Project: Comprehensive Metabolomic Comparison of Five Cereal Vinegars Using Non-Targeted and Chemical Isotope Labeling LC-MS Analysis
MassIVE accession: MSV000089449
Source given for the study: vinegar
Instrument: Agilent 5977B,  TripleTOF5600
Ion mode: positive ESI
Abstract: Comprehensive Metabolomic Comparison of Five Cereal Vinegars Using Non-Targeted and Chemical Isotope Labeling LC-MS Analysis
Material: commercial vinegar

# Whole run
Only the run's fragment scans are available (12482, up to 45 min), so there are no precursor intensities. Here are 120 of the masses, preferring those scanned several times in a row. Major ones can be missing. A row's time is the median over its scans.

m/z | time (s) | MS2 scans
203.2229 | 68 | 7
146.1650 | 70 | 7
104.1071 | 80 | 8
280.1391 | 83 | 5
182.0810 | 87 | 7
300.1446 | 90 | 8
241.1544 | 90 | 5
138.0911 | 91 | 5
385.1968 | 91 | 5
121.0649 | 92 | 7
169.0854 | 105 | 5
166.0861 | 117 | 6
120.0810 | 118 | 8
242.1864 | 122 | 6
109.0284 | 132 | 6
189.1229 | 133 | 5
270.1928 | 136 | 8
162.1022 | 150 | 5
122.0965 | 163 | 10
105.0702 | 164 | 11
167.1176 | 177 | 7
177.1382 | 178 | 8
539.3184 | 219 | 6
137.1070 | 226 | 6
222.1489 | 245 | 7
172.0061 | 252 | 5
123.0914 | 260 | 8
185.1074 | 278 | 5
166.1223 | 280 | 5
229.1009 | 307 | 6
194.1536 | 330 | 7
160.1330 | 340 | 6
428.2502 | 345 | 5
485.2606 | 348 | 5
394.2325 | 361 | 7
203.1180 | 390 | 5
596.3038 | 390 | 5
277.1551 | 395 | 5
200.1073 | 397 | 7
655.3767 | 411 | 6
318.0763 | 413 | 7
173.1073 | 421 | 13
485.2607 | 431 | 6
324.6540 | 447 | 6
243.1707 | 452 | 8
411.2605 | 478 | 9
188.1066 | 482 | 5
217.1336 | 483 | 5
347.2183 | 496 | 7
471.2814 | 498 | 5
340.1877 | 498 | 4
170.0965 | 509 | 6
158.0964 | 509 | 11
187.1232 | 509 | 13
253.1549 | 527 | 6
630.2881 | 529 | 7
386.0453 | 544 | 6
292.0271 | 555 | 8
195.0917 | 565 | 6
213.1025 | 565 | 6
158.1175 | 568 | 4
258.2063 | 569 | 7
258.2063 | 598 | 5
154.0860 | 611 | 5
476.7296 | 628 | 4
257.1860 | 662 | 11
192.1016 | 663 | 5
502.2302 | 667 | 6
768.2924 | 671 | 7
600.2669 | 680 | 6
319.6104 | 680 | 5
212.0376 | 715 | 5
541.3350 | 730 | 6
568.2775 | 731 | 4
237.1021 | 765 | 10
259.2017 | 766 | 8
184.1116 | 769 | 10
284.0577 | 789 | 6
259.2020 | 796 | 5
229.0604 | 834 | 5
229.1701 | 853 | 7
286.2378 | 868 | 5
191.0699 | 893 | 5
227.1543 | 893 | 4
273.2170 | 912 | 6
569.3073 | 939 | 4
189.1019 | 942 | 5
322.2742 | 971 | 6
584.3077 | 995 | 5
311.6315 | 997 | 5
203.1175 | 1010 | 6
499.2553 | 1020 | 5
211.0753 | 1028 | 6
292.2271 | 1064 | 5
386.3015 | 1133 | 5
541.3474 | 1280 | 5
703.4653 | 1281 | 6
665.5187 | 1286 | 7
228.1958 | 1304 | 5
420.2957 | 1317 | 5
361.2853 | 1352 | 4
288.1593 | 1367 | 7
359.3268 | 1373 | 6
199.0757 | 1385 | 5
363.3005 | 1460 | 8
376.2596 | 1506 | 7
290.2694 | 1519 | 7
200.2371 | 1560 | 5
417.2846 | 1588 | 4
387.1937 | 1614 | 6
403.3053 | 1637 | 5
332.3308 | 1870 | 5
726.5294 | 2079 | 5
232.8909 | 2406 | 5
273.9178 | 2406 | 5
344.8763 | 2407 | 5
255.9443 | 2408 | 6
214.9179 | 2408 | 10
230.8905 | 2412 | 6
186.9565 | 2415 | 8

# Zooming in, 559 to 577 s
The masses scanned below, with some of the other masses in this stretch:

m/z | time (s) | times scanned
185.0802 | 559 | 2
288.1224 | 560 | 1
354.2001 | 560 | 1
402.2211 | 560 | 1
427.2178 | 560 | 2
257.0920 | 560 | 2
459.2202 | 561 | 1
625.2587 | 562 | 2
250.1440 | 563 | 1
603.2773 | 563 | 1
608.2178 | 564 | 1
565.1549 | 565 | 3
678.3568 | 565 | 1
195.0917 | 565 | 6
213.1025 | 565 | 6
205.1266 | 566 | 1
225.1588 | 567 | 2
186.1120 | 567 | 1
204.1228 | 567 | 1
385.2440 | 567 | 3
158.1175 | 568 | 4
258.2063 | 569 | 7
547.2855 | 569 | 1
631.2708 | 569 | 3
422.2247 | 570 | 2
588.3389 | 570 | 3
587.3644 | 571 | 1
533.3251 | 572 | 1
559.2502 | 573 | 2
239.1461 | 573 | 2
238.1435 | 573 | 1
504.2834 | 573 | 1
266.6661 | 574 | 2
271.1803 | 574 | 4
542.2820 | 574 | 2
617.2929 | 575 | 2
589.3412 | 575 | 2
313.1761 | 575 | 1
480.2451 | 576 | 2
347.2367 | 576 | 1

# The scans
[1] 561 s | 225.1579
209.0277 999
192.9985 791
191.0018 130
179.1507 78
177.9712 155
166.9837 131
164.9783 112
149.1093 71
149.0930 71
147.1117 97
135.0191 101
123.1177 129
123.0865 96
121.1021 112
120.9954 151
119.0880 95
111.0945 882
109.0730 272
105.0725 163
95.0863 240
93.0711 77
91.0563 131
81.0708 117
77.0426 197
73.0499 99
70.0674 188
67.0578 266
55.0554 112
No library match. No formula scored well. Small ions: 55.0554 C4H7+.

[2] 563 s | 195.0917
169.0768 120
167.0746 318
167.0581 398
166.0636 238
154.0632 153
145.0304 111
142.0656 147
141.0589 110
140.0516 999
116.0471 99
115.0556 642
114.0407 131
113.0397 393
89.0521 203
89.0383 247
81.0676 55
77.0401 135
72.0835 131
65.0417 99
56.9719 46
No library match. No formula scored well. Small ions: 142.0656 C10H8N+, 115.0556 C9H7+, 113.0397 C9H5+, 89.0383 C7H5+.

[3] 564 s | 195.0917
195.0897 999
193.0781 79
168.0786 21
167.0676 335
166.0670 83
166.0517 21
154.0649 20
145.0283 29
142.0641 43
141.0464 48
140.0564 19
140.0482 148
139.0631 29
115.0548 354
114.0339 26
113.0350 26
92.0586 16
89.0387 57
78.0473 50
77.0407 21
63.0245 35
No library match. No formula scored well. Small ions: 115.0548 C9H7+, 89.0387 C7H5+.

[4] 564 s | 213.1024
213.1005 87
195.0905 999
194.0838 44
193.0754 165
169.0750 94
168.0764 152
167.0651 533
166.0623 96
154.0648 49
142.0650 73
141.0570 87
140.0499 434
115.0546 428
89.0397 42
C13H13N2O+; most likely C13H12N2O as [M+H]+. No structure assigned.

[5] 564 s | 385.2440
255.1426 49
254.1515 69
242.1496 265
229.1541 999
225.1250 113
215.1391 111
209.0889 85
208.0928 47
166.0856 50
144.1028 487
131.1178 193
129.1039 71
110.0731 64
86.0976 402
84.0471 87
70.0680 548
C18H33N4O5+; most likely C18H32N4O5 as [M+H]+. No structure assigned.
Possible structures for C18H32N4O5 [M+H]+ (probability):
  CCC(C)C(NC(=O)C1CCCN1C(=O)C(CC(C)C)NC(N)=O)C(=O)O (in silico) (0.05)
  CCC(C)C(NC(=O)C1CCCN1C(=O)C(NC(N)=O)C(C)CC)C(=O)O (in silico) (0.04)
  CCC(C)C(NC(=O)C1CCCN1C(=O)C(NC(=O)CN)C(C)C)C(=O)O (in silico) (0.03)
  something else (0.88)
Peak assignments:
  m/z 86.0976 C5H12N+
  m/z 131.1178 C6H15N2O+
  m/z 144.1028 C7H14NO2+
  m/z 208.0928 C6H14N3O5+ loss of C12H19N
  m/z 209.0889 C5H13N4O5+ loss of C13H20
  m/z 215.1391 C10H19N2O3+ loss of C8H14N2O2
  m/z 225.1250 C11H17N2O3+ loss of C7H16N2O2
  m/z 229.1541 C11H21N2O3+ loss of C7H12N2O2
  m/z 242.1496 C11H20N3O3+ loss of C7H13NO2
  m/z 254.1515 C12H20N3O3+ loss of C6H13NO2

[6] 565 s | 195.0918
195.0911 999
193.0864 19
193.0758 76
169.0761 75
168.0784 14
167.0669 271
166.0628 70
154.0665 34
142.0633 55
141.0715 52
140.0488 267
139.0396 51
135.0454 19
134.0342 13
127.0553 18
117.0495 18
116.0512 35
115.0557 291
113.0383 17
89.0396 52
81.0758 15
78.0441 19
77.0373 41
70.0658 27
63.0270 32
Appears at about the same time as scan 4, and the two masses fit one molecule, C13H12N2O, as [M+H]+ there and [M+H-H2O]+ here. The ion is then C13H11N2+.
Peak assignments:
  m/z 89.0396 C7H5+ loss of C6H6N2
  m/z 113.0383 C9H5+ loss of C4H6N2
  m/z 115.0557 C9H7+ loss of C4H4N2
  m/z 127.0553 C10H7+ loss of C3H4N2
  m/z 140.0488 C10H6N+ loss of C3H5N
  m/z 154.0665 C11H8N+ loss of C2H3N
  m/z 169.0761 C11H9N2+ loss of C2H2

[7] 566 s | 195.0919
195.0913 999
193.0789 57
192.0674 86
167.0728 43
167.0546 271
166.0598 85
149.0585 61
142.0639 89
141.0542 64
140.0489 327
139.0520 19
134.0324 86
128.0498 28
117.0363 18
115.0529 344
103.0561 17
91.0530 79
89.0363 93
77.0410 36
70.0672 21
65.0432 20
Appears at about the same time as scan 4, and together they fit one molecule, C13H12N2O, as [M+H]+ there and [M+H-H2O]+ here. That would make the ion C13H11N2+.

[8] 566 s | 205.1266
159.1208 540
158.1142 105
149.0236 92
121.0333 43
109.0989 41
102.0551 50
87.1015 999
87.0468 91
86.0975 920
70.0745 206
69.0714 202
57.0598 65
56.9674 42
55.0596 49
Ion formula C9H18NO4+; adduct and structure open. The selected precursor is its M+1 isotope peak.

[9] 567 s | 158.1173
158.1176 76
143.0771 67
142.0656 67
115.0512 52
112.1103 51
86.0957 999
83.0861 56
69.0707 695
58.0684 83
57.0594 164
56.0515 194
C8H16NO2+; most likely C8H15NO2 as [M+H]+. No structure assigned.
Peak assignments:
  m/z 69.0707 C5H9+ loss of C3H7NO2
  m/z 83.0861 C6H11+ loss of C2H5NO2
  m/z 86.0957 C5H12N+ loss of C3H4O2
  m/z 158.1176 C8H16NO2+ (precursor)

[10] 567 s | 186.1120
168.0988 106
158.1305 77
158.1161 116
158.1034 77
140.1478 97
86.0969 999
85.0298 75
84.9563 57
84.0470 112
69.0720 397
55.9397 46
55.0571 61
C9H16NO3+; most likely C9H15NO3 as [M+H]+. No structure assigned.
Peak assignments:
  m/z 85.0298 C4H5O2+ loss of C5H11NO
  m/z 86.0969 C5H12N+ loss of C4H4O3

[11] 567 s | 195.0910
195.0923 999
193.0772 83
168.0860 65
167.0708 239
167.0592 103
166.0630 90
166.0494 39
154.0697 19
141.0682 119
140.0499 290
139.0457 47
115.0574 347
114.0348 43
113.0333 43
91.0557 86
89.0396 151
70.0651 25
Elutes with scan 4, and the two masses fit one molecule, C13H12N2O, as [M+H]+ there and [M+H-H2O]+ here. That would make the ion C13H11N2+.

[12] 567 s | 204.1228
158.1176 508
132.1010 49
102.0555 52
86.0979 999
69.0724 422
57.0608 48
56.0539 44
Ion formula C9H18NO4+; adduct and structure open. Another ion of the same compound would help confirm this.

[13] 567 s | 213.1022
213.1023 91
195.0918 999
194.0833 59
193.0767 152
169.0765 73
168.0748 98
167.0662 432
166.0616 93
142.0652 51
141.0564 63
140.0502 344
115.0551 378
C13H13N2O+; most likely C13H12N2O as [M+H]+. No structure assigned.
Possible structures for C13H12N2O [M+H]+ (probability):
  Cordysinin C, CC(O)c1nccc2c1[nH]c1ccccc12 (0.49)
  2-(9H-beta-Carbolin-1-yl)ethanol, OCCc1nccc2c1[nH]c1ccccc12 (0.07)
  2-(1H-perimidin-2-yl)ethanol, OCCC1=Nc2cccc3cccc(c23)N1 (0.06)
  1-(1H-perimidin-2-yl)ethanol, CC(O)C1=Nc2cccc3cccc(c23)N1 (0.05)
  something else (0.33)
Peak assignments:
  m/z 115.0551 C9H7+ loss of C4H6N2O
  m/z 140.0502 C10H6N+ loss of C3H7NO
  m/z 142.0652 C10H8N+ loss of C3H5NO
  m/z 169.0765 C11H9N2+ loss of C2H4O
  m/z 195.0918 C13H11N2+ loss of H2O
  m/z 213.1023 C13H13N2O+ (precursor)

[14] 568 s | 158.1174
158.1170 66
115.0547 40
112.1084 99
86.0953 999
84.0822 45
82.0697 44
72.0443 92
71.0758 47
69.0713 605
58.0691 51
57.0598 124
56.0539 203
Ion formula probably C8H16NO2+. Possibly formed in the source.

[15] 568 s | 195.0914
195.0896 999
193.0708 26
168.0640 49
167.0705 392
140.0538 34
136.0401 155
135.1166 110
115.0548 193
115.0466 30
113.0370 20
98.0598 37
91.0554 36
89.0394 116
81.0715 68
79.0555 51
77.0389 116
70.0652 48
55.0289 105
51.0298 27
Elutes with scan 4, and the two masses fit one molecule, C13H12N2O, as [M+H]+ there and [M+H-H2O]+ here. Without that clue: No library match. No formula scored well. Small ions: 115.0548 C9H7+, 91.0554 C7H7+, 89.0394 C7H5+, 79.0555 C6H7+, 77.0389 C6H5+, 70.0652 C4H8N+.

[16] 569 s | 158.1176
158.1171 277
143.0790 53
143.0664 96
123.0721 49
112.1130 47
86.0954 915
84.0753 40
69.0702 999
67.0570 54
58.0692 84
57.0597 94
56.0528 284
Ion formula probably C8H16NO2+. Possibly formed in the source.

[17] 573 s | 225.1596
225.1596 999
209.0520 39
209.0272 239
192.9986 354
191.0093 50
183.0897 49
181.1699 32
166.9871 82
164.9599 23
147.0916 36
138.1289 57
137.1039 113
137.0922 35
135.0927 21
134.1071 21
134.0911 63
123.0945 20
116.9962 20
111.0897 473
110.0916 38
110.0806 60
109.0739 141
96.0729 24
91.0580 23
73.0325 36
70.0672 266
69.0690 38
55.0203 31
Ion formula probably C12H21N2O2+. A better scan would help confirm this. Some main peaks are unassigned, so the spectrum may be mixed.

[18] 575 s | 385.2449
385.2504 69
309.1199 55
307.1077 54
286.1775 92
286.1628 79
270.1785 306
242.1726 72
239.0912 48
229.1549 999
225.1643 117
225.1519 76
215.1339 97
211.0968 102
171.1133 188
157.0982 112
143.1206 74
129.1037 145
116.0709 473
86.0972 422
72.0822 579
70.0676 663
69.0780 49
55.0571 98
C18H33N4O5+; most likely C18H32N4O5 as [M+H]+. No structure assigned.
Peak assignments:
  m/z 86.0972 C5H12N+
  m/z 116.0709 C5H10NO2+
  m/z 129.1037 C6H13N2O+
  m/z 157.0982 C7H13N2O2+
  m/z 171.1133 C8H15N2O2+
  m/z 211.0968 C11H15O4+ loss of C7H18N4O
  m/z 229.1549 C11H21N2O3+ loss of C7H12N2O2
  m/z 239.0912 C12H15O5+ loss of C6H18N4
  m/z 286.1775 C13H24N3O4+ loss of C5H9NO

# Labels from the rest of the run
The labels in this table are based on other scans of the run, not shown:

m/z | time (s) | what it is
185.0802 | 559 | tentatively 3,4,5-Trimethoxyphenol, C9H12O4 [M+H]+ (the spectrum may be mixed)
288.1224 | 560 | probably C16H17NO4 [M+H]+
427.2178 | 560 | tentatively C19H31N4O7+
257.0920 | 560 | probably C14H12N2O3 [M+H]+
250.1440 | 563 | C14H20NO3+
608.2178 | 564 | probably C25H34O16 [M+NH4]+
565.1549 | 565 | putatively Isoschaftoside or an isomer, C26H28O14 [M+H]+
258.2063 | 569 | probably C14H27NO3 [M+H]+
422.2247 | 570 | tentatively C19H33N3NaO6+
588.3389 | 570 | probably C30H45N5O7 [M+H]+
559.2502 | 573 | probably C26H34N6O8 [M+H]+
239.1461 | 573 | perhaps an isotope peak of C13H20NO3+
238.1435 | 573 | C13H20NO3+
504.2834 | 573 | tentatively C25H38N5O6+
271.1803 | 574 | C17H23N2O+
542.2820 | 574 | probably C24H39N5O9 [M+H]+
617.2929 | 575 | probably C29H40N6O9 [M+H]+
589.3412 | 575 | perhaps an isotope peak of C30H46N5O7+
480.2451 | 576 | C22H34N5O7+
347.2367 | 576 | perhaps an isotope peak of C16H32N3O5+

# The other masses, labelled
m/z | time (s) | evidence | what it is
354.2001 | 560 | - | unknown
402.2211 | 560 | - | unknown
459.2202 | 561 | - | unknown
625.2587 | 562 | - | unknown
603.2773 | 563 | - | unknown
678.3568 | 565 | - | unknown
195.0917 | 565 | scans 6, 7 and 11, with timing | probably [M+H-H2O]+ of the molecule that gives 213.1025 (C13H12N2O)
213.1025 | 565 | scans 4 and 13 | probably C13H12N2O [M+H]+
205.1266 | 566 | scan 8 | perhaps an isotope peak of C9H18NO4+
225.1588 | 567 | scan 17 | tentatively C12H21N2O2+ (the spectrum may be mixed)
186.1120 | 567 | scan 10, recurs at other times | probably C9H15NO3 [M+H]+ (perhaps background, or a peak's tail)
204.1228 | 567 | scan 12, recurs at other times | probably C9H18NO4+ (perhaps background, or a peak's tail)
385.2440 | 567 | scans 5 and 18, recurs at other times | probably C18H32N4O5 [M+H]+ (perhaps background, or a peak's tail)
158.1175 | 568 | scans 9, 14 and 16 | probably C8H15NO2 [M+H]+
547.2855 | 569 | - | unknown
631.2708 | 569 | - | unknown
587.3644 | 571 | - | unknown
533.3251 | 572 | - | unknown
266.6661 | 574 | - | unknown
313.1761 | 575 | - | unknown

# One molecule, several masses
- At 565 s, 2 masses probably come from one molecule, C13H12N2O: 213.1025 [M+H]+ and 195.0917 [M+H-H2O]+.